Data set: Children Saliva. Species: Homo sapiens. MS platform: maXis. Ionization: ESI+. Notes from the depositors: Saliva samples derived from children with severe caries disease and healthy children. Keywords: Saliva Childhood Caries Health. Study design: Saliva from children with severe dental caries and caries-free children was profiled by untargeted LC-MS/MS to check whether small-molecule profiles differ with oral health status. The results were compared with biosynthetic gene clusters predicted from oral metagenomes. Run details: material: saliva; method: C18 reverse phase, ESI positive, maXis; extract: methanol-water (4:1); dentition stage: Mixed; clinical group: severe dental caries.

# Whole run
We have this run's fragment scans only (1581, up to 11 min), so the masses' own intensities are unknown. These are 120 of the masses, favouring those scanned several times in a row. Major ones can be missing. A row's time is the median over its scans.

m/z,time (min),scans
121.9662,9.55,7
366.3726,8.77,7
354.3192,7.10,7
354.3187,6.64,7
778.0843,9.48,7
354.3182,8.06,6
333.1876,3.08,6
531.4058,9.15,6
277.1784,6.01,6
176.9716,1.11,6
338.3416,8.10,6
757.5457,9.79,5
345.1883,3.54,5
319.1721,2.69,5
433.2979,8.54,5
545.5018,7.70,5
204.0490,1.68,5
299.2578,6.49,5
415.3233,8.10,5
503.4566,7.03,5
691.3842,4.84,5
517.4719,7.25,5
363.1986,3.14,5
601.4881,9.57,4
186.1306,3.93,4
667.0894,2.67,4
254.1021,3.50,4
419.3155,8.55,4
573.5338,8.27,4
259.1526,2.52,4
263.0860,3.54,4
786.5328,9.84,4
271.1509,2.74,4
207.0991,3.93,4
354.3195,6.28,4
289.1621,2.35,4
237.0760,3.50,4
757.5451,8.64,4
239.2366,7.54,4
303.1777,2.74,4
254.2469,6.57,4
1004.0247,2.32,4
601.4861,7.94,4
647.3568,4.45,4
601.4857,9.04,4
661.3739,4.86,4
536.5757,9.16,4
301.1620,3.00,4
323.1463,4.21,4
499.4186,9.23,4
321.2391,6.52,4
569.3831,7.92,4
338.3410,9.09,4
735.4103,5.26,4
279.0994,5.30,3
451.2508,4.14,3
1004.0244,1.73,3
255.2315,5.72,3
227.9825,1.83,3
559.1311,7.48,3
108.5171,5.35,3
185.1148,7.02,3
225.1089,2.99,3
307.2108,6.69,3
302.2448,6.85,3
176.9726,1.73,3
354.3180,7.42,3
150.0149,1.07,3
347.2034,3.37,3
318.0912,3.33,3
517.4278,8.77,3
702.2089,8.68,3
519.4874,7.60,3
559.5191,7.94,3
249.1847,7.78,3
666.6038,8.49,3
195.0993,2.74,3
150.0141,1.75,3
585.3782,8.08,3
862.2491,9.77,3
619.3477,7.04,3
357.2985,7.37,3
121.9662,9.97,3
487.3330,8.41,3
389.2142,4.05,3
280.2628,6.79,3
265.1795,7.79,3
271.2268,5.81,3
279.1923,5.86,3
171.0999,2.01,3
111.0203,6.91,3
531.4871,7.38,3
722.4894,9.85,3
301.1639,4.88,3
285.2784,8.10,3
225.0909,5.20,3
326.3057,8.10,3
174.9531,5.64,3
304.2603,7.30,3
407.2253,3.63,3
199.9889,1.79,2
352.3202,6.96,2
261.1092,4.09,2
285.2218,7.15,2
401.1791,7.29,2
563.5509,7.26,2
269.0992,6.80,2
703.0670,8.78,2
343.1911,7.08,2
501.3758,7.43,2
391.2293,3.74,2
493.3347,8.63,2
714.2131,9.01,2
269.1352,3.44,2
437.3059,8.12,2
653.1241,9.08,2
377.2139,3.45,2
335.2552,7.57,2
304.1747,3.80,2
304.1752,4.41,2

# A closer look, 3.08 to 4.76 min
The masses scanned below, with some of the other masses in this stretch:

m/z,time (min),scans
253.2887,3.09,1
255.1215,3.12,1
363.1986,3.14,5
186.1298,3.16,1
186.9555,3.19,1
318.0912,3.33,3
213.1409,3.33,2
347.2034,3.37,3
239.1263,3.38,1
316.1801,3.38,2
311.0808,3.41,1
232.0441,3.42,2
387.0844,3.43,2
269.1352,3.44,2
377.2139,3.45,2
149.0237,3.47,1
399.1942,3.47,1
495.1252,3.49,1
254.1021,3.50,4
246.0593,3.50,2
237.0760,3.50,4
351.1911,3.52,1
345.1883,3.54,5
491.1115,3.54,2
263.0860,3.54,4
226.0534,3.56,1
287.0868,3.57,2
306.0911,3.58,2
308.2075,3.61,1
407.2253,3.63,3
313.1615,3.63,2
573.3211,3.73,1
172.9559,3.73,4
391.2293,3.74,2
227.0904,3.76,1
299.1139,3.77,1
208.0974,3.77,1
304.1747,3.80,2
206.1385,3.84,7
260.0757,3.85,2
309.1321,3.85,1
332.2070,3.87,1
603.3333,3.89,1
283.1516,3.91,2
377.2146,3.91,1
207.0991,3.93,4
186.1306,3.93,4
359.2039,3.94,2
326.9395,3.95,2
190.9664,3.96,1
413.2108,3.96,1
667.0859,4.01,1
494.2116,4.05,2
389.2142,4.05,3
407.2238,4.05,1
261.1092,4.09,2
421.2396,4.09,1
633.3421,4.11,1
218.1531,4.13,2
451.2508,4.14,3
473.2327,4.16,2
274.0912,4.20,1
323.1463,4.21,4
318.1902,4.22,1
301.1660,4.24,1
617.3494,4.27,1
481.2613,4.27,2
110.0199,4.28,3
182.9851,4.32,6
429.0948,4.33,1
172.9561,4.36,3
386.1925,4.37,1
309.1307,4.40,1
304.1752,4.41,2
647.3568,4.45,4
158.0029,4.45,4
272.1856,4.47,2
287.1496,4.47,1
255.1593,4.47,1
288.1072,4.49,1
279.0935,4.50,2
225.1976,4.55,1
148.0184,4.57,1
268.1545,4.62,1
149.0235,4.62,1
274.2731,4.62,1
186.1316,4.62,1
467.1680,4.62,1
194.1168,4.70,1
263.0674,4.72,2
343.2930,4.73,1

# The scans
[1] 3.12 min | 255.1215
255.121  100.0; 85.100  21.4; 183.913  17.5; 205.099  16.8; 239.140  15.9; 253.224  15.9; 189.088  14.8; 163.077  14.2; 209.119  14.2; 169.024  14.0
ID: Fragments with one fitting formula: 85.100 C6H13+.

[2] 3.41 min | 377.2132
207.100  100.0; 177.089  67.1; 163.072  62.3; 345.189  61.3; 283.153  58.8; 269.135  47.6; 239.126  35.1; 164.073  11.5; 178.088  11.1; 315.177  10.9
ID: [M+H]+ of C14H28N6O6: COCN(CO)c1nc(N(COC)COC)nc(N(COC)COC)n1. Class: Organonitrogen compounds.
Candidates for C14H28N6O6 [M+H]+, with the chance of each: 0.91 COCN(CO)c1nc(N(COC)COC)nc(N(COC)COC)n1; 0.09 not listed
Assigned peaks: 177.089 = C7H9N6+; 207.100 = C8H11N6O+; 239.126 = C11H17N3O3+•; 269.135 = C12H19N3O4+•; 283.153 = C13H21N3O4+•; 315.177 = C12H23N6O4+ (loss of C2H6O2); 345.189 = C13H25N6O5+ (loss of CH4O)

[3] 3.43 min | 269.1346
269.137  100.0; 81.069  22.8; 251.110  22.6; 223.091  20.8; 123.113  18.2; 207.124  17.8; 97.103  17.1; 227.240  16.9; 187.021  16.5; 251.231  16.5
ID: Tentative composition C10H17N6O3+. May be an in-source fragment.

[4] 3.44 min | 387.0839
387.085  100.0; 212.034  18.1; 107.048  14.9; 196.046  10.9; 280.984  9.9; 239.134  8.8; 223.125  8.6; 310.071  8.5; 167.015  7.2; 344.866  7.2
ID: No confident match or formula.

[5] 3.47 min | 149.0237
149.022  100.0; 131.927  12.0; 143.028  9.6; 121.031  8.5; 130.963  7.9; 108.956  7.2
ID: Tentative composition C8H5O3+.

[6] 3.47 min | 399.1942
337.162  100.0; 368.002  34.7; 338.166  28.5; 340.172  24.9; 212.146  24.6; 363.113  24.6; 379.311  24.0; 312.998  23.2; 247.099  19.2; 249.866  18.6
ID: Appears at about the same time as scan 2, and together they fit one molecule, C14H28N6O6, as [M+H]+ there and [M+Na]+ here. The ion is then C14H28N6NaO6+.

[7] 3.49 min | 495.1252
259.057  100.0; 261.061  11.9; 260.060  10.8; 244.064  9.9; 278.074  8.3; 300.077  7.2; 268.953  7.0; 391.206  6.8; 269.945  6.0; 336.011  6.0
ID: Tentative composition C24H24NaO10+.
Assigned peaks: 259.057 = C12H12NaO5+

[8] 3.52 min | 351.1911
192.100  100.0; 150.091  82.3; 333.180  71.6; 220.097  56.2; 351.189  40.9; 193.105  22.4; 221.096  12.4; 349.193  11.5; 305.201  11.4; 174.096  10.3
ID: Likely formula C18H26N2O5 ([M+H]+, ion C18H27N2O5+).
Assigned peaks: 150.091 = C9H12NO+; 220.097 = C12H14NO3+; 221.096 = C16H13O+; 333.180 = C18H25N2O4+ (loss of H2O); 351.189 = C18H27N2O5+ precursor

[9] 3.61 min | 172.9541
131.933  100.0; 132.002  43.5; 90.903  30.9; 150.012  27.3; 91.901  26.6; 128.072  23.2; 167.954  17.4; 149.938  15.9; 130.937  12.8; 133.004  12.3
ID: Likely inorganic or metal-containing ion.

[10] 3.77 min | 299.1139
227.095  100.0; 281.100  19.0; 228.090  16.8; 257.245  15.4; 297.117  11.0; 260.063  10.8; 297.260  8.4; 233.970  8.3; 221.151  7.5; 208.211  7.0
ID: Ranked ion formulas (unconfirmed): C15H15N4O3+ 0.18.

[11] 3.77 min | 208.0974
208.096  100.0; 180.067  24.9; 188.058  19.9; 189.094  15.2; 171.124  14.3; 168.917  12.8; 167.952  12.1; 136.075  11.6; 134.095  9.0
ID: Likely formula C11H13NO3 ([M+H]+, ion C11H14NO3+).

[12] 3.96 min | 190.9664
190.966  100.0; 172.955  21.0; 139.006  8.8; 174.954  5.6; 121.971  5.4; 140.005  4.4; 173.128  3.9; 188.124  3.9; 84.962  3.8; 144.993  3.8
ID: Likely formula C7H4Cl2O2 ([M+H]+, ion C7H5Cl2O2+).

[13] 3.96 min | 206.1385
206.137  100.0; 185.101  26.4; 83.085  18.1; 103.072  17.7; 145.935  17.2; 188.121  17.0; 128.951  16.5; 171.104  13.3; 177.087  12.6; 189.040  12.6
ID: The ion is C9H20NO4+. A better scan would help confirm this.

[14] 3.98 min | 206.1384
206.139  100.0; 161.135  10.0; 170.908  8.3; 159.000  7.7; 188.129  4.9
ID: Tentative composition C9H20NO4+.

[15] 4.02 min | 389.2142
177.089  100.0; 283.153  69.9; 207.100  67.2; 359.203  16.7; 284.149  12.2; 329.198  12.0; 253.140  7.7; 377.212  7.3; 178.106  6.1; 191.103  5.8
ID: Tentative composition C15H29N6O6+. A better scan would help confirm this.
Assigned peaks: 177.089 = C7H9N6+; 207.100 = C8H11N6O+; 359.203 = C14H27N6O5+ (loss of CH2O)

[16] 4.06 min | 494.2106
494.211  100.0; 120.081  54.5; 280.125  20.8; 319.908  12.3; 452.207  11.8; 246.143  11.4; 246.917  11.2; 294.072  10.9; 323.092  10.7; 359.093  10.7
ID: Fragments with one fitting formula: 120.081 C8H10N+. Commonly read as 120.081 (phenylalanine immonium), though other structures fit.

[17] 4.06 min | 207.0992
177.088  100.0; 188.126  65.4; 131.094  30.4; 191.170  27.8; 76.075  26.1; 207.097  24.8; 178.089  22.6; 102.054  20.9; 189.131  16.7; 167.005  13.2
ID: Losses from the precursor: CH2O to 177.088. Fragments with one fitting formula: 76.075 C3H10NO+.

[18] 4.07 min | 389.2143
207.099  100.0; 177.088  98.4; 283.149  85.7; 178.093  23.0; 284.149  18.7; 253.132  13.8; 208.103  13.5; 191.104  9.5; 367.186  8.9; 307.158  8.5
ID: Likely formula C15H28N6O6 ([M+H]+, ion C15H29N6O6+).
Candidates for C15H28N6O6 [M+H]+, with the chance of each: 0.09 COCN(COC)c1nc(N(COC)COC)nc(N2COC(C)OC2)n1; 0.06 COCN(CC=O)c1nc(N(COC)COC)nc(N(COC)COC)n1; 0.85 not listed
Assigned peaks: 177.088 = C7H9N6+; 191.104 = C8H11N6+; 207.099 = C8H11N6O+

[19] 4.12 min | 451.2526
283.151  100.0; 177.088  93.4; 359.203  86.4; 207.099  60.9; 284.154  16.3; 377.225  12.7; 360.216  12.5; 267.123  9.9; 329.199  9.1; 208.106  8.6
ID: Tentative composition C17H35N6O8+.
Candidates for C17H34N6O8 [M+H]+, with the chance of each: 0.16 COCOCN(COC)c1nc(N(COC)COC)nc(N(COC)COCOC)n1; 0.84 not listed
Assigned peaks: 207.099 = C8H11N6O+; 283.151 = C10H23N2O7+; 359.203 = C14H27N6O5+ (loss of C3H8O3)

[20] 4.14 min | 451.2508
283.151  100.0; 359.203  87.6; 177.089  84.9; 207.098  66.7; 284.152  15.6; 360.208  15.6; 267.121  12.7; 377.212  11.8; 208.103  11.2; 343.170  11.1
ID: Tentative composition C17H35N6O8+.
Candidates for C17H34N6O8 [M+H]+, with the chance of each: 0.17 COCOCN(COC)c1nc(N(COC)COC)nc(N(COC)COCOC)n1; 0.83 not listed
Assigned peaks: 177.089 = C7H9N6+; 283.151 = C10H23N2O7+; 359.203 = C14H27N6O5+ (loss of C3H8O3); 377.212 = C14H29N6O6+ (loss of C3H6O2)

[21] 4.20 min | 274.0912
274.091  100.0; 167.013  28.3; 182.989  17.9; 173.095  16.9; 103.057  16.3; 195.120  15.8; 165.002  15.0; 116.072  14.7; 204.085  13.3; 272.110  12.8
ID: Unknown.

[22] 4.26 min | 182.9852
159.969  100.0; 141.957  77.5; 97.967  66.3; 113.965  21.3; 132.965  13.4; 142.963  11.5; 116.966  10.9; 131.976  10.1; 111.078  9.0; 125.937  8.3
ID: Likely inorganic or metal-containing ion.

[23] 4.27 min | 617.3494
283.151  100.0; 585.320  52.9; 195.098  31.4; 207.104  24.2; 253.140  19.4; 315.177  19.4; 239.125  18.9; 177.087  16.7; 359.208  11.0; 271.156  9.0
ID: Tentative composition C23H45N12O8+.
Candidates for C23H44N12O8 [M+H]+, with the chance of each: 0.38 COCN(COC)c1nc(NCNc2nc(N(COC)COC)nc(N(COC)COC)n2)nc(N(COC)COC)n1; 0.62 not listed
Assigned peaks: 239.125 = C9H15N6O2+; 271.156 = C15H19N4O+; 585.320 = C22H41N12O7+ (loss of CH4O)

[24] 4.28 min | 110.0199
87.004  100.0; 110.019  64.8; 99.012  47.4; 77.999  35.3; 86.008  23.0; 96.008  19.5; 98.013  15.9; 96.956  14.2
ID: Likely inorganic or metal-containing ion. A better scan would help confirm this.

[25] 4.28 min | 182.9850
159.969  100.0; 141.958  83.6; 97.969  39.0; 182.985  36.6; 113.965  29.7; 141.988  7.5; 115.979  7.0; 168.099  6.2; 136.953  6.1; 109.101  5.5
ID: Likely inorganic or metal-containing ion.

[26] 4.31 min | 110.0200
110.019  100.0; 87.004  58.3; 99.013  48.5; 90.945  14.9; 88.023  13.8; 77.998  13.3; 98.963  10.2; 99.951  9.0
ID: Likely inorganic or metal-containing ion. A better scan would help confirm this.

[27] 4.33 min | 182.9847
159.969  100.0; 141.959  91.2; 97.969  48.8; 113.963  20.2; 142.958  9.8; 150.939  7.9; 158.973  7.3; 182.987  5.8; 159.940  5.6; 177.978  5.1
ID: Likely inorganic or metal-containing ion.

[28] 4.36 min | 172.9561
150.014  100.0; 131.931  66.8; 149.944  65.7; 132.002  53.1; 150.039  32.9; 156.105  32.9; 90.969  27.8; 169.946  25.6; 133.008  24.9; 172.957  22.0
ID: Likely inorganic or metal-containing ion.

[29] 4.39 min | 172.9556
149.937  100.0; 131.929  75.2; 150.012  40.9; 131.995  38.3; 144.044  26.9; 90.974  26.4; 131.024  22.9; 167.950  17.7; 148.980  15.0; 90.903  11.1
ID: Likely inorganic or metal-containing ion. A better scan would help confirm this.

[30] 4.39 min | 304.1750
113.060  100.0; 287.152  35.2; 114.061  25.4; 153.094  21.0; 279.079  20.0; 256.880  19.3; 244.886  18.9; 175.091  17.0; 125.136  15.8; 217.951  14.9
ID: Tentative composition C14H26NO6+. A better scan would help confirm this. Much of the strong signal is not assigned to this ion.

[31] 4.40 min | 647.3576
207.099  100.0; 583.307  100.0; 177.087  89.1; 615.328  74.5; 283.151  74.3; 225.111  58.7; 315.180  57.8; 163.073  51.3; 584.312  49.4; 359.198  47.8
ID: Likely formula C24H46N12O9 ([M+H]+, ion C24H47N12O9+). A better scan would help confirm this.
Candidates for C24H46N12O9 [M+H]+, with the chance of each: 0.45 COCN(COC)c1nc(NCOCNc2nc(N(COC)COC)nc(N(COC)COC)n2)nc(N(COC)COC)n1; 0.55 not listed
Assigned peaks: 163.073 = C6H7N6+; 207.099 = C8H11N6O+; 225.111 = C12H17O4+; 583.307 = C22H39N12O7+; 615.328 = C23H43N12O8+ (loss of CH4O)

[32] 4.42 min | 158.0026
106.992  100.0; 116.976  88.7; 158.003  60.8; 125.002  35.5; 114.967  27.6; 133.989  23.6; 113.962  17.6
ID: Likely inorganic or metal-containing ion. A better scan would help confirm this.

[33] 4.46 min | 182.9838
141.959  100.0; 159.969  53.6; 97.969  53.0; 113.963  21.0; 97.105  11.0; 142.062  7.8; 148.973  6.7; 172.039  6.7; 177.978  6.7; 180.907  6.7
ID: Likely inorganic or metal-containing ion.

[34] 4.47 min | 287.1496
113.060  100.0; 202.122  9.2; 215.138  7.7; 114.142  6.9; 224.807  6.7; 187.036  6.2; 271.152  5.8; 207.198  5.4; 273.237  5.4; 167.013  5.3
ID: Tentative composition C14H23O6+. This ion alone may not settle the call.
Assigned peaks: 113.060 = C6H9O2+

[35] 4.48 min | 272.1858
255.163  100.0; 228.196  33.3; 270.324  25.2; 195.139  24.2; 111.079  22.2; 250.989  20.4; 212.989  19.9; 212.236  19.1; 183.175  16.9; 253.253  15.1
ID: Tentative composition C14H26NO4+. A better scan would help confirm this.

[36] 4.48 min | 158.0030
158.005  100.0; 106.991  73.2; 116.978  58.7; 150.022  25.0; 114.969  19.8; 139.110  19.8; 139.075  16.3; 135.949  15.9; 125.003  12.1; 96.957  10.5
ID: Likely inorganic or metal-containing ion. A better scan would help confirm this.

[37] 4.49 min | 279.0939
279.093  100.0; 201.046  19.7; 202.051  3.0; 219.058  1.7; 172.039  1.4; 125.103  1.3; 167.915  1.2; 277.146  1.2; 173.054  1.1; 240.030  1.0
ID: [M+H]+ of C18H15OP, probably Triphenylphosphine oxide, O=P(c1ccccc1)(c1ccccc1)c1ccccc1. Class: Benzene and substituted derivatives.
Candidates for C18H15OP [M+H]+, with the chance of each: 0.86 Triphenylphosphine oxide, O=P(c1ccccc1)(c1ccccc1)c1ccccc1; 0.14 not listed
Assigned peaks: 201.046 = C12H10OP+ (*P(=O)(c1ccccc1)c1ccccc1); 279.093 = C18H16OP+ precursor

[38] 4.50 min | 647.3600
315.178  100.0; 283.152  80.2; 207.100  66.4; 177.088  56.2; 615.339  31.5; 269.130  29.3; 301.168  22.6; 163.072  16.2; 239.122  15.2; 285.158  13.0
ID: [M+H]+ of C24H46N12O9; best candidate, uncertain: COCN(COC)c1nc(NCOCNc2nc(N(COC)COC)nc(N(COC)COC)n2)nc(N(COC)COC)n1.
Candidates for C24H46N12O9 [M+H]+, with the chance of each: 0.53 COCN(COC)c1nc(NCOCNc2nc(N(COC)COC)nc(N(COC)COC)n2)nc(N(COC)COC)n1; 0.47 not listed
Assigned peaks: 163.072 = C6H7N6+

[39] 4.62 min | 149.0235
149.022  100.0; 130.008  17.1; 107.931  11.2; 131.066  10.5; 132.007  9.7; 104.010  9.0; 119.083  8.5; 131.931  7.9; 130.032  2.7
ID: Tentative composition C8H5O3+. A better scan would help confirm this.

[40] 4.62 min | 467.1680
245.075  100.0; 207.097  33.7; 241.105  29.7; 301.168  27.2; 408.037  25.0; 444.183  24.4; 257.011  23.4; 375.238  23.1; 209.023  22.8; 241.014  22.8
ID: Tentative composition C24H28NaO8+. Much of the strong signal is not assigned to this ion.

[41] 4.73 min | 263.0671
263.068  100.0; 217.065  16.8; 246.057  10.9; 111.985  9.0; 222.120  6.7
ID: Tentative composition C12H11N2O5+.

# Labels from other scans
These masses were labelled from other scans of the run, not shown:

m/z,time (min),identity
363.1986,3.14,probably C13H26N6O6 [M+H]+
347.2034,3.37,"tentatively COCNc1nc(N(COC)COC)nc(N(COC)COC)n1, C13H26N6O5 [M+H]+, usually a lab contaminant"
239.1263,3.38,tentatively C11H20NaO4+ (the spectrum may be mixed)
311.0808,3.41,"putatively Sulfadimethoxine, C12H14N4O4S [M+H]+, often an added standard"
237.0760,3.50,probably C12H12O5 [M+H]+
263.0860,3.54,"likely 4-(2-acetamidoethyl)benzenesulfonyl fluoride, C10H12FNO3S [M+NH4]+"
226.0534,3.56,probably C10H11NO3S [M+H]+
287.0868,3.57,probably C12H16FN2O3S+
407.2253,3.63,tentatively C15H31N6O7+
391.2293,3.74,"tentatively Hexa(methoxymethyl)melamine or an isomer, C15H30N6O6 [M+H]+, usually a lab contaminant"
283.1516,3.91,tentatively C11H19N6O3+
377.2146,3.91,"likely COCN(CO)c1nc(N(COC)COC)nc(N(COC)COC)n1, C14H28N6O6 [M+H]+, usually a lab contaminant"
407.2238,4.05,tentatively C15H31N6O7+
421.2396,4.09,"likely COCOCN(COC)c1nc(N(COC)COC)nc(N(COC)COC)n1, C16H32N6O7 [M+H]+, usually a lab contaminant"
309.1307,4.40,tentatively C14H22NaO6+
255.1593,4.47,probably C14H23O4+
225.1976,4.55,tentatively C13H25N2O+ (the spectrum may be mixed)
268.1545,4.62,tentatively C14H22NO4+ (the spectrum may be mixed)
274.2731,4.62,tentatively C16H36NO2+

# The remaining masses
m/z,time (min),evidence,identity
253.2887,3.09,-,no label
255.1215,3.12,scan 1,no label
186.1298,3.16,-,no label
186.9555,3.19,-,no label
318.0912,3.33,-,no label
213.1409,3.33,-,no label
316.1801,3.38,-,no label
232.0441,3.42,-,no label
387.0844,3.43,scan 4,no label
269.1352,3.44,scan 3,tentatively C10H17N6O3+
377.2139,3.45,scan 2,"COCN(CO)c1nc(N(COC)COC)nc(N(COC)COC)n1, C14H28N6O6 [M+H]+, usually a lab contaminant"
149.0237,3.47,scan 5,tentatively C8H5O3+
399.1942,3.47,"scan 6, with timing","probably [M+Na]+ of the molecule that gives 377.2139 (COCN(CO)c1nc(N(COC)COC)nc(N(COC)COC)n1), usually a lab contaminant"
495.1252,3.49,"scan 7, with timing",probably [2M+Na]+ of the molecule that gives 237.0760 (C12H12O5)
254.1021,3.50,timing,probably [M+NH4]+ of the molecule that gives 237.0760 (C12H12O5)
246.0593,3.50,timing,probably [M+H]+ of the molecule that gives 263.0860 (likely 4-(2-acetamidoethyl)benzenesulfonyl fluoride)
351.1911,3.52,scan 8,probably C18H26N2O5 [M+H]+
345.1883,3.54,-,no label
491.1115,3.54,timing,probably [2M+H]+ of the molecule that gives 263.0860 (likely 4-(2-acetamidoethyl)benzenesulfonyl fluoride)
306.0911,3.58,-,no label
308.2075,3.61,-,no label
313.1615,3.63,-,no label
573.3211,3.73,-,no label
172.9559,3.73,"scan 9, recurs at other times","probably an inorganic or metal-containing ion (perhaps background, or a peak's tail)"
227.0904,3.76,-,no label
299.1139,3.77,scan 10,no label
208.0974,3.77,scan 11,probably C11H13NO3 [M+H]+
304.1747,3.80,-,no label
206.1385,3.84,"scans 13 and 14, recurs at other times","probably C9H20NO4+ (perhaps background, or a peak's tail)"
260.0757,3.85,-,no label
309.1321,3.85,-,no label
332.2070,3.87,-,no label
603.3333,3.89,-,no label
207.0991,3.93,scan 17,no label
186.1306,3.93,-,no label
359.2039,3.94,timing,"probably [M+H-H2O]+ of the molecule that gives 377.2146 (likely COCN(CO)c1nc(N(COC)COC)nc(N(COC)COC)n1), usually a lab contaminant"
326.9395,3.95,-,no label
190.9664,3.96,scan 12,probably C7H4Cl2O2 [M+H]+
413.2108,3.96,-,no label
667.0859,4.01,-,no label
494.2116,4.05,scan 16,no label
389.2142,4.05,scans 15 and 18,probably C15H28N6O6 [M+H]+
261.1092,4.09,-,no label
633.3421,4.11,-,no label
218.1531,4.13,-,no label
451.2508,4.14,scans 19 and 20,tentatively C17H35N6O8+
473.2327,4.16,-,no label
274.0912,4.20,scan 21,no label
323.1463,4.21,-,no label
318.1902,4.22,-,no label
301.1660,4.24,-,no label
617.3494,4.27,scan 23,tentatively C23H45N12O8+
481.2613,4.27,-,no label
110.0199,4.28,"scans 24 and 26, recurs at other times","probably an inorganic or metal-containing ion (perhaps background, or a peak's tail)"
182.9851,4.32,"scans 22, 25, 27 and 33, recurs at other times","probably an inorganic or metal-containing ion (perhaps background, or a peak's tail)"
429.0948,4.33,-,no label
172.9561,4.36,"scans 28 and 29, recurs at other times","probably an inorganic or metal-containing ion (perhaps background, or a peak's tail)"
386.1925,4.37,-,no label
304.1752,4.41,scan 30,tentatively C14H26NO6+ (the spectrum may be mixed)
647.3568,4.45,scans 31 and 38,"tentatively COCN(COC)c1nc(NCOCNc2nc(N(COC)COC)nc(N(COC)COC)n2)nc(N(COC)COC)n1, C24H46N12O9 [M+H]+, usually a lab contaminant"
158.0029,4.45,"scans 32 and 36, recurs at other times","probably an inorganic or metal-containing ion (perhaps background, or a peak's tail)"
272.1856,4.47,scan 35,tentatively C14H26NO4+
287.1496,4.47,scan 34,tentatively C14H23O6+
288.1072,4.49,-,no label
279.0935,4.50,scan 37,"likely Triphenylphosphine oxide, C18H15OP [M+H]+, usually a lab contaminant"
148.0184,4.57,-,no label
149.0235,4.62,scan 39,tentatively C8H5O3+
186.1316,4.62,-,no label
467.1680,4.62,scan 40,tentatively C24H28NaO8+ (the spectrum may be mixed)
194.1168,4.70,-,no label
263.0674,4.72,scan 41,tentatively C12H11N2O5+
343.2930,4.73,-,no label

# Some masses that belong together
- At 3.45 min, 2 masses probably come from one molecule, COCN(CO)c1nc(N(COC)COC)nc(N(COC)COC)n1 (C14H28N6O6), usually a lab contaminant: 377.2139 [M+H]+ and 399.1942 [M+Na]+.
- At 3.50 min, 3 masses probably come from one molecule, C12H12O5: 237.0760 [M+H]+, 254.1021 [M+NH4]+ and 495.1252 [2M+Na]+.
- At 3.54 min, 3 masses probably come from one molecule, likely 4-(2-acetamidoethyl)benzenesulfonyl fluoride (C10H12FNO3S): 263.0860 [M+NH4]+, 246.0593 [M+H]+ and 491.1115 [2M+H]+.
- At 3.91 min, 2 masses probably come from one molecule, likely COCN(CO)c1nc(N(COC)COC)nc(N(COC)COC)n1 (C14H28N6O6), usually a lab contaminant: 377.2146 [M+H]+ and 359.2039 [M+H-H2O]+.